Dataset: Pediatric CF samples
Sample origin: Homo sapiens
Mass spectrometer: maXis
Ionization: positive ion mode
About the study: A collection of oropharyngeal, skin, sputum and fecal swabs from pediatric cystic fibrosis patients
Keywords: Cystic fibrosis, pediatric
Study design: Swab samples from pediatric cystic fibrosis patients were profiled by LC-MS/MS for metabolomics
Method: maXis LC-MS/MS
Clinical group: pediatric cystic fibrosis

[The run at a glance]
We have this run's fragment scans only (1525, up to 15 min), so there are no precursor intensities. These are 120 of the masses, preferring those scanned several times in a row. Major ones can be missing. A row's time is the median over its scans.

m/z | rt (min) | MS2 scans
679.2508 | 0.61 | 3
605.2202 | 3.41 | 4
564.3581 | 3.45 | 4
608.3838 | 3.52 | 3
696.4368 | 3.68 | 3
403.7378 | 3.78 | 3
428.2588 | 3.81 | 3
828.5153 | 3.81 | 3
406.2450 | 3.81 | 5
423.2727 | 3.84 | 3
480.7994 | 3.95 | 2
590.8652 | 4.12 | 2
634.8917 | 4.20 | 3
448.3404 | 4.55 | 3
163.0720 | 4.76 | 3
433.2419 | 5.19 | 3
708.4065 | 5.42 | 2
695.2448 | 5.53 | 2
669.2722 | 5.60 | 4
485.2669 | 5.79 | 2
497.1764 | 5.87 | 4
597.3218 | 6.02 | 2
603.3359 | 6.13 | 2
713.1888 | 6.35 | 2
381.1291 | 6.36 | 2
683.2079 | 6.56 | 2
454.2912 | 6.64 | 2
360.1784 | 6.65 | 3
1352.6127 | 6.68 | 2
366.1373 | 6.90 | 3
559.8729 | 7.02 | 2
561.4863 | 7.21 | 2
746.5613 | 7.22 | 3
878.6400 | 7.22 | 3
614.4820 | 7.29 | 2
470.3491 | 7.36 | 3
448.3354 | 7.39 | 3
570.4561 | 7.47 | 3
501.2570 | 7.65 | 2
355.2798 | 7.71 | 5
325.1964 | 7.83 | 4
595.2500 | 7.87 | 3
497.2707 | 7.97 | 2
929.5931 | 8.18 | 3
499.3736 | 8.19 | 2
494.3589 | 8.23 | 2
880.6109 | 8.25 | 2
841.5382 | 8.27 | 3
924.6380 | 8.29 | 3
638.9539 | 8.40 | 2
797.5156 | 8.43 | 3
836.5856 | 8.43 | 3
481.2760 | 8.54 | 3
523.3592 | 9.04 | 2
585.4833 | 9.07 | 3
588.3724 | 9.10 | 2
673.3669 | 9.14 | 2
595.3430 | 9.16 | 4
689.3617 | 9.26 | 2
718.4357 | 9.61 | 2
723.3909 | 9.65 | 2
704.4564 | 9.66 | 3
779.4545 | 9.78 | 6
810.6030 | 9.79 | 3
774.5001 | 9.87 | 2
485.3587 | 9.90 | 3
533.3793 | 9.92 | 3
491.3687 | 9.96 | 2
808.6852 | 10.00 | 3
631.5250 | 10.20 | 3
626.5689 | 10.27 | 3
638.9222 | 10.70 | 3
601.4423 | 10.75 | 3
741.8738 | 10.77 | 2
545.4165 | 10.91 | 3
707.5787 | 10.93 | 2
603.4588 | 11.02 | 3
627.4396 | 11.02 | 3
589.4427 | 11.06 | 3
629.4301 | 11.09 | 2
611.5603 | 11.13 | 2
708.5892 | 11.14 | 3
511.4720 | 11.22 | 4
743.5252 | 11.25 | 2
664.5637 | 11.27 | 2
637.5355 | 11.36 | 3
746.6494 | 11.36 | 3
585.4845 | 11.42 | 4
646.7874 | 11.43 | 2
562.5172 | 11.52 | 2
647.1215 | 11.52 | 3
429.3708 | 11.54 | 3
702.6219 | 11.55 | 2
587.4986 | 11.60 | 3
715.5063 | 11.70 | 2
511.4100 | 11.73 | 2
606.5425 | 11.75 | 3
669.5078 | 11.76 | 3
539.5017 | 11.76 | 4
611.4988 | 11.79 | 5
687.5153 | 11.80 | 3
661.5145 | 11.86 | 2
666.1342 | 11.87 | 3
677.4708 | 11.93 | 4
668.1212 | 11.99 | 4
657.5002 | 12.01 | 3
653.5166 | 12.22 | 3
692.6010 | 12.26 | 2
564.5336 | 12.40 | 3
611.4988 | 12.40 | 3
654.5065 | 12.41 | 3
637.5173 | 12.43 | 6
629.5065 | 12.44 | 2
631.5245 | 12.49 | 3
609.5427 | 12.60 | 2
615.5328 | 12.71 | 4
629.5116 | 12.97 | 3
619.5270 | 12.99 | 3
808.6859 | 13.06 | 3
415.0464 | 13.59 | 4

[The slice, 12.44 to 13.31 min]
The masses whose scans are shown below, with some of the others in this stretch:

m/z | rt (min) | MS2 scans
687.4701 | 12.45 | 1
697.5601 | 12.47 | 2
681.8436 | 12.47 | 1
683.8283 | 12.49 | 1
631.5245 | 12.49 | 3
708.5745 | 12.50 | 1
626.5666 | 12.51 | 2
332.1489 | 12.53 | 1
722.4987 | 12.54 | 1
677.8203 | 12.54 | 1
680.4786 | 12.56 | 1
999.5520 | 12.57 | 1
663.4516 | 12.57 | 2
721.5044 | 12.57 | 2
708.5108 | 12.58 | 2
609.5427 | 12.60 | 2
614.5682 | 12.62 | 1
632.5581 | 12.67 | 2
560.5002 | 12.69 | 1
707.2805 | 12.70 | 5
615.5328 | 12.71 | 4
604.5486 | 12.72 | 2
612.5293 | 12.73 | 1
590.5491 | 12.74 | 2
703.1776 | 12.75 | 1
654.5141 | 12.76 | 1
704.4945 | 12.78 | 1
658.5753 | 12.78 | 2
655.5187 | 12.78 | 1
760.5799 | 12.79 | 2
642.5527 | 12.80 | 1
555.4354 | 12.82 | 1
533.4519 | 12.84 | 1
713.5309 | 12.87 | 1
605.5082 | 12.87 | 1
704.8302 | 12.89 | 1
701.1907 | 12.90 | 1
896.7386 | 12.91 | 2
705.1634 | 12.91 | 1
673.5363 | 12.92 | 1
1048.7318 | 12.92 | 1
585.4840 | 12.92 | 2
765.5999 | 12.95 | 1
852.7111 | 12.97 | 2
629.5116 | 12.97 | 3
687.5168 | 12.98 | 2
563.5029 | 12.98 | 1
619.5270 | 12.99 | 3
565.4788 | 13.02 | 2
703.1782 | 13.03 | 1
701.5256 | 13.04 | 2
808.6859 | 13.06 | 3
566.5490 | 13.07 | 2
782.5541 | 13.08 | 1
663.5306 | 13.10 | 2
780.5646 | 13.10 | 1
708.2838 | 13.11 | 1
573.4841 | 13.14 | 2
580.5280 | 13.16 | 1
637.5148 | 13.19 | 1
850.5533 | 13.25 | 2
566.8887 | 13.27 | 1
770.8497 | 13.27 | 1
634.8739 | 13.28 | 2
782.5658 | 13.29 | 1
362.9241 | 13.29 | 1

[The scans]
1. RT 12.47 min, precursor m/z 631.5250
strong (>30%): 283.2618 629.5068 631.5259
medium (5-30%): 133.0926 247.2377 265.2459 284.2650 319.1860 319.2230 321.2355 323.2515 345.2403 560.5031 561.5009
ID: No formula scored well. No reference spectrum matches.

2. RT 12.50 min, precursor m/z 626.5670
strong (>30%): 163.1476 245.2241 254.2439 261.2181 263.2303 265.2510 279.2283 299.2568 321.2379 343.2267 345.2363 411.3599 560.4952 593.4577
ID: Ion formula probably C38H76NO5+. A better scan would help confirm this. Some main peaks are unassigned, so the spectrum may be mixed.

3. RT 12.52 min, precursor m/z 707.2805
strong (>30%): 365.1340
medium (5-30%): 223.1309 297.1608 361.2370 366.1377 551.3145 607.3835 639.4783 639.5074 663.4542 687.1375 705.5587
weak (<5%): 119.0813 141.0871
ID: Ion formula probably C40H44NaO10+. Confidence 0.59.
Peaks: 365.1340 = C20H22NaO5+ | 361.2370 = C22H33O4+ | 223.1309 = C11H20NaO3+

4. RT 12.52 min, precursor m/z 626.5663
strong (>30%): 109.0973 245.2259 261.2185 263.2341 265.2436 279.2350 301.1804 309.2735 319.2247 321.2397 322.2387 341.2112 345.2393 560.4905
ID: Ion formula probably C38H76NO5+. A better scan would help confirm this. Some main peaks are unassigned, so the spectrum may be mixed.

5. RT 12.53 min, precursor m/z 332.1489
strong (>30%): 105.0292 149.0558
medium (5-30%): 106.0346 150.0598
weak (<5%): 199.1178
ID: Composition C18H22NO5+; not identified further. A better scan would help confirm this. Some main peaks are unassigned, so the spectrum may be mixed.

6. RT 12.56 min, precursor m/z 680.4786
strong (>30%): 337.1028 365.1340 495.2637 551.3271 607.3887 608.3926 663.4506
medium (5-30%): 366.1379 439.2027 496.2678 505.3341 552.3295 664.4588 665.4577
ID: Likely Tris(2,4-di-tert-butylphenyl)phosphate, CC(C)(C)c1ccc(OP(=O)(Oc2ccc(C(C)(C)C)cc2C(C)(C)C)Oc2ccc(C(C)(C)C)cc2C(C)(C)C)c(C(C)(C)C)c1 (C42H63O4P, [M+NH4]+). Confidence 0.75. Class: Organic phosphoric acids and derivatives. A better scan would help confirm this.
Peaks: 664.4588 = C42H65O4P+• | 663.4506 = C42H64O4P+ loss of NH3 | 607.3887 = C38H56O4P+ loss of C4H11N | 551.3271 = C34H48O4P+ | 495.2637 = C30H40O4P+ | 439.2027 = C26H32O4P+
Structure candidates for C42H63O4P [M+NH4]+, most likely first: Tris(2,4-di-tert-butylphenyl)phosphate, CC(C)(C)c1ccc(OP(=O)(Oc2ccc(C(C)(C)C)cc2C(C)(C)C)Oc2ccc(C(C)(C)C)cc2C(C)(C)C)c(C(C)(C)C)c1 75% | other 25%

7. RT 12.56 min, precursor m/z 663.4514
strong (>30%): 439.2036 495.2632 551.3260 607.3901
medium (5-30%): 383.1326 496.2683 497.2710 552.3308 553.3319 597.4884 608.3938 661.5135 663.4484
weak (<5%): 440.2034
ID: Elutes with scan 6, and together they fit one molecule, C42H63O4P, as [M+NH4]+ there and [M+H]+ here. Likely Tris(2,4-di-tert-butylphenyl)phosphate, CC(C)(C)c1ccc(OP(=O)(Oc2ccc(C(C)(C)C)cc2C(C)(C)C)Oc2ccc(C(C)(C)C)cc2C(C)(C)C)c(C(C)(C)C)c1 (C42H63O4P, [M+H]+). Confidence 0.82.
Peaks: 663.4484 = precursor | 607.3901 = C38H56O4P+ loss of C4H8 | 551.3260 = C34H48O4P+ | 495.2632 = C30H40O4P+ | 439.2036 = C26H32O4P+
Structure candidates for C42H63O4P [M+H]+, most likely first: Tris(2,4-di-tert-butylphenyl)phosphate, CC(C)(C)c1ccc(OP(=O)(Oc2ccc(C(C)(C)C)cc2C(C)(C)C)Oc2ccc(C(C)(C)C)cc2C(C)(C)C)c(C(C)(C)C)c1 82% | other 18%

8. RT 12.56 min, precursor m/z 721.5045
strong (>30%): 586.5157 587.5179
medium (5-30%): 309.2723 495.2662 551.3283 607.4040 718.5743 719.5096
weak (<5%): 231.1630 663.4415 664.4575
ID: Ion formula probably C44H70N2O4P+. Another ion of the same compound would help confirm this.

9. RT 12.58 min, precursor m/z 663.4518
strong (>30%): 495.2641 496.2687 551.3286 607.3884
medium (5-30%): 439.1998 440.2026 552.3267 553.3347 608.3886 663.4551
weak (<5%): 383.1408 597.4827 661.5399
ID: Elutes with scan 6, and together they fit one molecule, C42H63O4P, as [M+NH4]+ there and [M+H]+ here. Tris(2,4-di-tert-butylphenyl)phosphate, C42H63O4P, [M+H]+, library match (level 2). SMILES CC(C)(C)c1ccc(OP(=O)(Oc2ccc(C(C)(C)C)cc2C(C)(C)C)Oc2ccc(C(C)(C)C)cc2C(C)(C)C)c(C(C)(C)C)c1.
Peaks: 663.4551 = precursor | 607.3884 = C38H56O4P+ loss of C4H8 | 551.3286 = C34H48O4P+ | 495.2641 = C30H40O4P+ | 439.1998 = C26H32O4P+ | 383.1408 = C22H24O4P+

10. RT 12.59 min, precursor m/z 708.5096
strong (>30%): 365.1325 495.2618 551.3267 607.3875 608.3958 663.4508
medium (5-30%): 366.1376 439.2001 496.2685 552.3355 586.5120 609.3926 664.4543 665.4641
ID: Mass differences fit C2H7N to 663.4508. Formula candidates: C44H71NO4P+, score 0.09. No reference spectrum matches.

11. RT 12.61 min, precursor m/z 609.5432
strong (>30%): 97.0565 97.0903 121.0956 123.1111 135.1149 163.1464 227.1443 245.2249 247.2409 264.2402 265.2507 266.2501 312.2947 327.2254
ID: Ion formula probably C38H73O5+.

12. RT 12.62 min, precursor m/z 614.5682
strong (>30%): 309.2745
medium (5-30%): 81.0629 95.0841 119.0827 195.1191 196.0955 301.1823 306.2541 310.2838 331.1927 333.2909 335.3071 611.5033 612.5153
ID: Ion formula probably C37H76NO5+. Some main peaks are unassigned, so the spectrum may be mixed.

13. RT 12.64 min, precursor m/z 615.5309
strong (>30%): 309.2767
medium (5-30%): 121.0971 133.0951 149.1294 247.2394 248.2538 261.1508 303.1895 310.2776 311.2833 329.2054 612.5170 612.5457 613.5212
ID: Ion formula probably C38H72NaO4+. Confidence 0.58.
Structure candidates for C38H72O4 [M+Na]+, most likely first: 2-[(Z)-octadec-9-enoyl]oxyethyl octadecanoate, CCCCCCCCC=CCCCCCCCC(=O)OCCOC(=O)CCCCCCCCCCCCCCCCC 19% | ethyl (E)-18-octadecanoyloxyoctadec-9-enoate, CCCCCCCCCCCCCCCCCC(=O)OCCCCCCCCC=CCCCCCCCC(=O)OCC 13% | other 68%

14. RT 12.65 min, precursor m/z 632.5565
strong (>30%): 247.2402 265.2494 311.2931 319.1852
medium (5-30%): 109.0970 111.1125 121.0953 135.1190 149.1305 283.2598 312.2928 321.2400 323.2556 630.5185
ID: Ion formula probably C40H74NO4+.

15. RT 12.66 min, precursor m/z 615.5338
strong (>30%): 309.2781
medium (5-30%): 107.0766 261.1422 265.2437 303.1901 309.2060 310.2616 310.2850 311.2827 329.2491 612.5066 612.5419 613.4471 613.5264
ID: Ion formula probably C40H71O4+. Confidence 0.87.
Peaks: 309.2781 = C20H37O2+ | 309.2060 = C18H29O4+

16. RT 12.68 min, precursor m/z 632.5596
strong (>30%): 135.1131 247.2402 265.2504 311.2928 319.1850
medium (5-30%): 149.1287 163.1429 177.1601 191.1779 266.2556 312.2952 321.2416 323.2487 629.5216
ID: Ion formula probably C40H74NO4+.

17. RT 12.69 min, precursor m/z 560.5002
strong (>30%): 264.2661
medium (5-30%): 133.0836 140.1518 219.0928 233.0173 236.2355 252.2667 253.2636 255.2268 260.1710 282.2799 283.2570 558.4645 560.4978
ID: Ion formula probably C36H66NO3+.

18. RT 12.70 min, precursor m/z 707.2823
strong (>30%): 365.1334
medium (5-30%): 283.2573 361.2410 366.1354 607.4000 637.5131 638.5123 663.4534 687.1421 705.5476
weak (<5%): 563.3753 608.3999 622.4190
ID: Ion formula probably C40H44NaO10+. A better scan would help confirm this. Confidence 0.75.

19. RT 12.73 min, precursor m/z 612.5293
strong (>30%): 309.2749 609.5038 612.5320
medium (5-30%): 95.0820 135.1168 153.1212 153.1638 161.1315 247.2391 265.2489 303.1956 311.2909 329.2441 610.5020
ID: By mass alone: 161.1315 C12H17+, 153.1638 C11H21+, 135.1168 C10H15+. No formula scored well. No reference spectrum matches.

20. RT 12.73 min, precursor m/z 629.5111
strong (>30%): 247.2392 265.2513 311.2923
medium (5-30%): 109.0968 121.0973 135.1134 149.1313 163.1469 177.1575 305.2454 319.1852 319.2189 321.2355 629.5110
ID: Ion formula probably C40H69O5+. Some main peaks are unassigned, so the spectrum may be mixed.

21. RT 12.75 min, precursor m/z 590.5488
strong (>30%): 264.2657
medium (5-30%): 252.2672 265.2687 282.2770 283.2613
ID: Lipid: Cer 18:1;O2/20:2 (C38H71NO3, [M+H]+).
Peaks: 283.2613 = C18H35O2+ | 282.2770 = C18H36NO+ | 252.2672 = C17H34N+

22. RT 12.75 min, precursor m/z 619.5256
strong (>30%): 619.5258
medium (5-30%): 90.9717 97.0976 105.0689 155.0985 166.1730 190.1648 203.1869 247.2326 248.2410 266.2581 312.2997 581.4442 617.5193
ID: Ion formula probably C39H71O5+. A better scan would help confirm this.

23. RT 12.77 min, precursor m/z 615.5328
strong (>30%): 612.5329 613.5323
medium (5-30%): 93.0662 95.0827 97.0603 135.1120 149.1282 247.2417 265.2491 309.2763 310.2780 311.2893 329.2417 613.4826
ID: Ion formula probably C38H72NaO4+. A better scan would help confirm this. Some main peaks are unassigned, so the spectrum may be mixed.

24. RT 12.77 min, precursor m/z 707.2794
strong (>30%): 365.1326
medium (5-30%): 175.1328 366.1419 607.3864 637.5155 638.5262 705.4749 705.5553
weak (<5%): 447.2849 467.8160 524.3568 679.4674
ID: Ion formula probably C40H44NaO10+. A better scan would help confirm this. Confidence 0.78.
Peaks: 366.1419 = C20H23NaO5+• | 365.1326 = C29H17+ | 175.1328 = C9H19O3+

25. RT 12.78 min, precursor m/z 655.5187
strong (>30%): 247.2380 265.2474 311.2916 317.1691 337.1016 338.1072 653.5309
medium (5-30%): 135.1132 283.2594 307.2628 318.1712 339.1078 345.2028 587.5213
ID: No formula scored well. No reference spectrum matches.

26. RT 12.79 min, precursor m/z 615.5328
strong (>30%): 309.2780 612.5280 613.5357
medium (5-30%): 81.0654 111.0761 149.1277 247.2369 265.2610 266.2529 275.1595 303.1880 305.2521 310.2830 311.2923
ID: Composition C38H72NaO4+; not identified further. A better scan would help confirm this. Some main peaks are unassigned, so the spectrum may be mixed.

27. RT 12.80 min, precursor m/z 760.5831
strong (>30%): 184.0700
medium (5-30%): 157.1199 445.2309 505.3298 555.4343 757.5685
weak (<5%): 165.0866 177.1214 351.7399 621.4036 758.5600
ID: Composition C42H83NO8P+; not identified further.

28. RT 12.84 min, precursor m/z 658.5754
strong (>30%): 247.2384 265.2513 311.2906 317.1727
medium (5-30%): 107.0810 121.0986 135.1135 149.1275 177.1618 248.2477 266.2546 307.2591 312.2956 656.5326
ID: By mass alone: 149.1275 C6H17N2O2+, 107.0810 C3H11N2O2+. No formula scored well. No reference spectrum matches.

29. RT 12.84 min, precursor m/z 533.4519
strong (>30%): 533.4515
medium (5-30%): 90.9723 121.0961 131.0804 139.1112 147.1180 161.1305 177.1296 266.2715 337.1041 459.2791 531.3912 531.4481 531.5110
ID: Composition C32H62NaO4+; not identified further. Another ion of the same compound would help confirm this.

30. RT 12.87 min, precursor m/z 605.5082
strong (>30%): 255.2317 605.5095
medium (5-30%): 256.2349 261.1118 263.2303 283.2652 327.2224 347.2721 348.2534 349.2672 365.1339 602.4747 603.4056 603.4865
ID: No formula scored well. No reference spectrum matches.

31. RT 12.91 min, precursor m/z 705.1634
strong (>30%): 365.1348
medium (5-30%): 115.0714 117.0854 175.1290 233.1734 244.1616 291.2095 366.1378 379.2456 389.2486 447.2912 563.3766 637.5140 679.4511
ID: Formula candidates: C29H33F3N2O13P+, score 1.00. Assuming C29H33F3N2O13P+: assigned product ions: 233.1734 C12H25O4+, 175.1290 C10H17F2+. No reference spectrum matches.

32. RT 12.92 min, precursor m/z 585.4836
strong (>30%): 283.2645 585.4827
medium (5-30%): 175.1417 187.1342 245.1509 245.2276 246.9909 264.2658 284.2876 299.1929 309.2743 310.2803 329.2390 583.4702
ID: Ion formula probably C36H66NaO4+. A better scan would help confirm this.

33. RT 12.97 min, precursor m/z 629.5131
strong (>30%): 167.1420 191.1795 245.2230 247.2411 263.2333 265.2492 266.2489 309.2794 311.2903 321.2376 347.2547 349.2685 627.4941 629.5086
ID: Ion formula probably C40H69O5+. A better scan would help confirm this. Some main peaks are unassigned, so the spectrum may be mixed.

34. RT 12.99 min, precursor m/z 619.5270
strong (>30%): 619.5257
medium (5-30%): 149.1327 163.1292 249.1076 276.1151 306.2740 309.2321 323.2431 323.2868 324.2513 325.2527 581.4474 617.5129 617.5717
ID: Ion formula probably C39H71O5+.

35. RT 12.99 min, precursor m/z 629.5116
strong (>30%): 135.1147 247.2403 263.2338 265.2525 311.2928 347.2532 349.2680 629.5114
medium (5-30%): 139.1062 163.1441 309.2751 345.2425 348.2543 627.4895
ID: Ion formula probably C40H69O5+. Some main peaks are unassigned, so the spectrum may be mixed.

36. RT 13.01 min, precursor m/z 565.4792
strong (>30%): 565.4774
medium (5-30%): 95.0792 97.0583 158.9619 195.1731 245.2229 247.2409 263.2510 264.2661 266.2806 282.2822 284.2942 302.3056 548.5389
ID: Composition C33H66NaO5+; not identified further. Another ion of the same compound would help confirm this.

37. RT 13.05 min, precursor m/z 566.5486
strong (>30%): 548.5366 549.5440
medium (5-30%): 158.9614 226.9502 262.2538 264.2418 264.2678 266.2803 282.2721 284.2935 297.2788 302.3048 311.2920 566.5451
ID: Likely the lipid Cer 36:1;O2 (C36H71NO3, [M+H]+). Confidence 0.75.
Peaks: 566.5451 = precursor | 548.5366 = C36H70NO2+ loss of H2O | 311.2920 = C20H39O2+ | 302.3048 = C18H40NO2+ | 297.2788 = C19H37O2+ | 284.2935 = C18H38NO+ | 264.2678 = C18H34N+

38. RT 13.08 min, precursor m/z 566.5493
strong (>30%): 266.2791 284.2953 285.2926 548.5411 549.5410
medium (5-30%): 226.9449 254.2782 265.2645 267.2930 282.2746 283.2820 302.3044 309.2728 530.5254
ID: Composition C36H72NO3+; not identified further. A better scan would help confirm this.

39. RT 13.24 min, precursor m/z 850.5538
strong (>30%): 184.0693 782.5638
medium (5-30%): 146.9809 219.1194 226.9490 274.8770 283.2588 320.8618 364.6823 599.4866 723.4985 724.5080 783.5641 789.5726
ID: Ion formula probably C45H82NNaO10P+. Another ion of the same compound would help confirm this. Confidence 0.56.
Peaks: 146.9809 = C2H5NaO4P+

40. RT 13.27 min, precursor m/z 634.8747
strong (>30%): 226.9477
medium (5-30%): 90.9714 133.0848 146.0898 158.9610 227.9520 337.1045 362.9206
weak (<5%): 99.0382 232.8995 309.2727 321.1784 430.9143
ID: Likely salt cluster ion. A better scan would help confirm this. Confidence 0.78.

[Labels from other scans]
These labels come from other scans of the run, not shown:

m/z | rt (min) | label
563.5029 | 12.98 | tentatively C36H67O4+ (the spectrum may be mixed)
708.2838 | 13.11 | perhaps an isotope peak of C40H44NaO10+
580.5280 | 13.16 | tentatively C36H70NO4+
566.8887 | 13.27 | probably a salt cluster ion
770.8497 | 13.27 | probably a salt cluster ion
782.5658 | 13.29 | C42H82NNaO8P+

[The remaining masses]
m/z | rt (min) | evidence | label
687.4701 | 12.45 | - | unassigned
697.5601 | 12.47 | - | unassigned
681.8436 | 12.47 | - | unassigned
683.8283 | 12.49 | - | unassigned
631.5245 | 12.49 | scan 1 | unassigned
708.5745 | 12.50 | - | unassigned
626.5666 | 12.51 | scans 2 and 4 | tentatively C38H76NO5+ (the spectrum may be mixed)
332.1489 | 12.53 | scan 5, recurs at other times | probably C18H22NO5+ (the spectrum may be mixed) (perhaps background, or a peak's tail)
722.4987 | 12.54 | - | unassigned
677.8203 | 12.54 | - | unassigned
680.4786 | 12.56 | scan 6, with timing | probably [M+NH4]+ of the molecule that gives 663.4516 (likely Tris(2,4-di-tert-butylphenyl)phosphate), usually a lab contaminant
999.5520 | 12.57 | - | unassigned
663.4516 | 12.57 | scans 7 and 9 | likely Tris(2,4-di-tert-butylphenyl)phosphate, C42H63O4P [M+H]+, usually a lab contaminant
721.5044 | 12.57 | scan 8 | tentatively C44H70N2O4P+
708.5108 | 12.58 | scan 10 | unassigned
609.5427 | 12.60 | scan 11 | tentatively C38H73O5+
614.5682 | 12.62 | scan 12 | tentatively C37H76NO5+ (the spectrum may be mixed)
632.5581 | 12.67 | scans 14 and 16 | tentatively C40H74NO4+
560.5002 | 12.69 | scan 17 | tentatively C36H66NO3+
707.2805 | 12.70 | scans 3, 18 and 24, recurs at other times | tentatively C40H44NaO10+ (perhaps background, or a peak's tail)
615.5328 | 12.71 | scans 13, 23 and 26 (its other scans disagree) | tentatively C38H72NaO4+
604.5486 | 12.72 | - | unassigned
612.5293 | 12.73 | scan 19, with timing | probably [M+Na]+ of the molecule that gives 590.5491 (Cer 18:1;O2/20:2)
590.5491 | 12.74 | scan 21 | Cer 18:1;O2/20:2, C38H71NO3 [M+H]+
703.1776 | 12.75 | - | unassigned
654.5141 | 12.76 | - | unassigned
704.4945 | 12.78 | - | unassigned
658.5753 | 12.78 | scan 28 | unassigned
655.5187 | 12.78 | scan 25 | unassigned
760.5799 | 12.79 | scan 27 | probably C42H83NO8P+
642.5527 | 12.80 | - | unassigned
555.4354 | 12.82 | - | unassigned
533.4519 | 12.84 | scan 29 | probably C32H62NaO4+
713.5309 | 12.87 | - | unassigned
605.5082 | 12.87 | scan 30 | unassigned
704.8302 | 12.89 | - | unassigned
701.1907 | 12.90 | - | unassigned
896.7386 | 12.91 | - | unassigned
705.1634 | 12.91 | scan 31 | unassigned
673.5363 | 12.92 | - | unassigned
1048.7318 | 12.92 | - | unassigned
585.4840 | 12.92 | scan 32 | tentatively C36H66NaO4+
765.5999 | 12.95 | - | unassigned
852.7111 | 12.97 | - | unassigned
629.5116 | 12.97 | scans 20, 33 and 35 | tentatively C40H69O5+ (the spectrum may be mixed)
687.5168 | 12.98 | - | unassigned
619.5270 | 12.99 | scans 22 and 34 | tentatively C39H71O5+
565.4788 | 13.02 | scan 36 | probably C33H66NaO5+
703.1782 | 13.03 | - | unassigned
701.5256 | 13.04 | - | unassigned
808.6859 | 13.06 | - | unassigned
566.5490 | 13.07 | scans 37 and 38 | likely Cer 36:1;O2, C36H71NO3 [M+H]+
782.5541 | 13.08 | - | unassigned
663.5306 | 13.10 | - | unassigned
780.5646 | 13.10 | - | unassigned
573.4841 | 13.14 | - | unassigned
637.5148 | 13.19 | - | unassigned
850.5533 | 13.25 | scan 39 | tentatively C45H82NNaO10P+
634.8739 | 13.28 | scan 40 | probably a salt cluster ion
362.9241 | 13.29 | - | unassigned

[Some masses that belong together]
- At 12.57 min, 2 masses probably come from one molecule, likely Tris(2,4-di-tert-butylphenyl)phosphate (C42H63O4P), usually a lab contaminant: 663.4516 [M+H]+ and 680.4786 [M+NH4]+.
- At 12.74 min, 2 masses probably come from one molecule, Cer 18:1;O2/20:2 (C38H71NO3): 590.5491 [M+H]+ and 612.5293 [M+Na]+.